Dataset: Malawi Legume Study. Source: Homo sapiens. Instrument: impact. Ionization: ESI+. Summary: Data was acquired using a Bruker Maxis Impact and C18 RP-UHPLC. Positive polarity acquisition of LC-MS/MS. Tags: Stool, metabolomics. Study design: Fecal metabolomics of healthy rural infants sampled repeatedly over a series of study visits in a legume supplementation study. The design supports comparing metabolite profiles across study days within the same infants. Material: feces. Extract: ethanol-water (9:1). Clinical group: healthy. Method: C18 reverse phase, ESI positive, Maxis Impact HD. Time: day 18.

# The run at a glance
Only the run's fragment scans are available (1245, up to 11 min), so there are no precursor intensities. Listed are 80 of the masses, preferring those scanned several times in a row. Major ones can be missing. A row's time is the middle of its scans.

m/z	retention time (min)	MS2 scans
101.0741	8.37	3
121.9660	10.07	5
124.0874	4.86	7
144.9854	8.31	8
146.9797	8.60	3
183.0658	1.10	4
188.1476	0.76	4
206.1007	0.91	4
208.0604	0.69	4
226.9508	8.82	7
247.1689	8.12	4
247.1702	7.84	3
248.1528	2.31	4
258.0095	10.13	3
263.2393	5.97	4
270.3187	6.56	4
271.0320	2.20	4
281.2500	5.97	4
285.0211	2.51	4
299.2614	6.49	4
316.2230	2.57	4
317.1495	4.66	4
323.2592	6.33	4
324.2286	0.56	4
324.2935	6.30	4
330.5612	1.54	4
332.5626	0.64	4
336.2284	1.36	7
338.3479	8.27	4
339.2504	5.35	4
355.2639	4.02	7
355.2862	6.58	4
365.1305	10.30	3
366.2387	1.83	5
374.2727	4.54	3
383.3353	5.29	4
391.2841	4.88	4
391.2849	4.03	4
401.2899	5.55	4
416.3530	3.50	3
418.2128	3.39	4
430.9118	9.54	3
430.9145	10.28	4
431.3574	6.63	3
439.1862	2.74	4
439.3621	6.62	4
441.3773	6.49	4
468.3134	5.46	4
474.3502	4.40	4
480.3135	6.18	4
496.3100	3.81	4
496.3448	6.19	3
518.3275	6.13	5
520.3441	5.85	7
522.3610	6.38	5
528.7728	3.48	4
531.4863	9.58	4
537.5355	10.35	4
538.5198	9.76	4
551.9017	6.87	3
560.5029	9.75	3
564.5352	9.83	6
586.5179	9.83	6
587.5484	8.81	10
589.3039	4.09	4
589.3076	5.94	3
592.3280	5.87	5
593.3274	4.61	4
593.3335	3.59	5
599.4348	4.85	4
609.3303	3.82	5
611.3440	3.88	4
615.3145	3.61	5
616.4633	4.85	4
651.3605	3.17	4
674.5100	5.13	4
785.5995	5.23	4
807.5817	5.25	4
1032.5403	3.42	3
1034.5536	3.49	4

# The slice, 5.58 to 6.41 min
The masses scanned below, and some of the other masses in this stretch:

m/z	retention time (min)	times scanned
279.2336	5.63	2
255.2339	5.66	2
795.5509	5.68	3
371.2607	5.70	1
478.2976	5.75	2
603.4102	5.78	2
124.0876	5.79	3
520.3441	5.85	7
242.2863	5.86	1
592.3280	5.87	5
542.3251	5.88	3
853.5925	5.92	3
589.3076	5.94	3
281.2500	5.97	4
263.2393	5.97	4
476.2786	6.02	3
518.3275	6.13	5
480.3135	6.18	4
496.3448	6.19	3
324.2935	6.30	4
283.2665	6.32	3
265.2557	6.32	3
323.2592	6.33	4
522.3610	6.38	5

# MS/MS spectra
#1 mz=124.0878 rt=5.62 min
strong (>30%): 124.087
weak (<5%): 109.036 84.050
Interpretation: Tentative composition C6H10N3+. This scan alone may not settle the call.

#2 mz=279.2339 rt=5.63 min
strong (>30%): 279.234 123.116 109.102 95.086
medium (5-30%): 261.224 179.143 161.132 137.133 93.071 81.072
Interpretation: Composition C18H31O2+; not identified further. Confidence 0.91.
Annotated peaks: 93.071 = C7H9+ loss of C11H22O2; 95.086 = C7H11+ loss of C11H20O2; 109.102 = C8H13+ loss of C10H18O2; 123.116 = C9H15+ loss of C9H16O2; 137.133 = C10H17+ loss of C8H14O2; 161.132 = C12H17+ loss of C6H14O2; 179.143 = C12H19O+ loss of C6H12O; 279.234 = C18H31O2+ precursor

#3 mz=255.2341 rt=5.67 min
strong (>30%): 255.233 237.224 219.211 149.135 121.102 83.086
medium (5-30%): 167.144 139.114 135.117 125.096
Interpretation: Composition C16H31O2+; not identified further. Confidence 1.00.
Annotated peaks: 83.086 = C6H11+ loss of C10H20O2; 121.102 = C9H13+; 125.096 = C8H13O+ loss of C8H18O; 135.117 = C10H15+; 167.144 = C11H19O+ loss of C5H12O; 219.211 = C16H27+ loss of 2 H2O; 255.233 = C16H31O2+ precursor

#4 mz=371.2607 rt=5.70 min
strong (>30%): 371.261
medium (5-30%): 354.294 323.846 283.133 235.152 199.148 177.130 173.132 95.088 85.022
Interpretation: Tentative composition C24H35O3+. This scan alone may not settle the call.

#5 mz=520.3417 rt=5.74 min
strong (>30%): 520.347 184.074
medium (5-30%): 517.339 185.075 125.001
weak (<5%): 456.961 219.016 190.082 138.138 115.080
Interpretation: Tentatively the lipid LPC 18:2 (C26H50NO7P, [M+H]+). Confidence 0.58.
Annotated peaks: 125.001 = C2H6O4P+; 184.074 = C5H15NO4P+

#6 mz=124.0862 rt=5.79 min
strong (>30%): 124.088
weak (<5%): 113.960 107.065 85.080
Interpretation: Composition C6H10N3+; not identified further. This scan alone may not settle the call.

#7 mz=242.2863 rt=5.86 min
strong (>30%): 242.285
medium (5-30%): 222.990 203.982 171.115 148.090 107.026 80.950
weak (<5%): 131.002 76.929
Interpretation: Tentative composition C16H36N+. This scan alone may not settle the call.

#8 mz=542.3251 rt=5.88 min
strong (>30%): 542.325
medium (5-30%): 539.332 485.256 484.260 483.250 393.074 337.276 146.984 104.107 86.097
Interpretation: Comes out with scan 5, and the two masses fit one molecule, C26H50NO7P, as [M+H]+ there and [M+Na]+ here. Probably LPC 18:2, C26H50NO7P, as [M+Na]+. Another ion of the same compound would help confirm this. Confidence 0.81.
Annotated peaks: 86.097 = C5H12N+; 104.107 = C5H14NO+; 146.984 = C4H4O4P+; 483.250 = C23H41NaO7P+ loss of C3H9N; 542.325 = C26H50NNaO7P+ precursor

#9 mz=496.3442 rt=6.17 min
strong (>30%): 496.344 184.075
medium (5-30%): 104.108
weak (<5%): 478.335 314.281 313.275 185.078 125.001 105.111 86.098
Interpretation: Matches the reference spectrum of LPC 16:0: C24H51NO7P, ion [M]+.
Annotated peaks: 104.108 = C5H14NO+; 313.275 = C19H37O3+ loss of C5H14NO4P; 496.344 = C24H51NO7P+ precursor

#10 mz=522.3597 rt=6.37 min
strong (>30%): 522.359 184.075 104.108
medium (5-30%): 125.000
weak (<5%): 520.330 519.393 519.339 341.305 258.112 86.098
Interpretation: Composition C26H53NO7P+; not identified further. Confidence 1.00. Class: Glycerophospholipids.
Annotated peaks: 86.098 = C5H12N+; 104.108 = C5H14NO+; 125.000 = C2H6O4P+; 184.075 = C12H10NO+; 522.359 = C26H53NO7P+ precursor

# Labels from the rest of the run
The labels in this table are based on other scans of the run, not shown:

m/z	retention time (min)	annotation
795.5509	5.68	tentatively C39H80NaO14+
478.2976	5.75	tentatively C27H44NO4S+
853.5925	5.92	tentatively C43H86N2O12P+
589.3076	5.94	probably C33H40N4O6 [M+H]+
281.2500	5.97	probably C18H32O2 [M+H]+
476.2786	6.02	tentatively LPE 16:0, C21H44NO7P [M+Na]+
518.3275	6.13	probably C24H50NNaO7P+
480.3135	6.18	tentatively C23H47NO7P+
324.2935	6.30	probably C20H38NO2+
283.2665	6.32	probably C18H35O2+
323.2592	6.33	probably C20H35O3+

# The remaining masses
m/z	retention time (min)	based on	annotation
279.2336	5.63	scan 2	C18H31O2+
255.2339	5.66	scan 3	C16H31O2+
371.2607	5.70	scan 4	tentatively C24H35O3+
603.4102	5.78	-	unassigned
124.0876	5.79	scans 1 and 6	tentatively C6H10N3+
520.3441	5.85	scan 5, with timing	probably [M+H]+ of the molecule that gives 542.3251 (likely LPC 18:2)
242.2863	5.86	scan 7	tentatively C16H36N+
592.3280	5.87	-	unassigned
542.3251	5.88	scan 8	likely LPC 18:2, C26H50NO7P [M+Na]+
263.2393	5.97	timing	probably [M+H-H2O]+ of the molecule that gives 281.2500 (C18H32O2)
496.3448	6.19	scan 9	putatively LPC 16:0, C24H51NO7P [M]+
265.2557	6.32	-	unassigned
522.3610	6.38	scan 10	C26H53NO7P+

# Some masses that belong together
- At 5.88 min, 2 masses probably come from one molecule, likely LPC 18:2 (C26H50NO7P): 542.3251 [M+Na]+ and 520.3441 [M+H]+.
- At 5.97 min, 2 masses probably come from one molecule, C18H32O2: 281.2500 [M+H]+ and 263.2393 [M+H-H2O]+.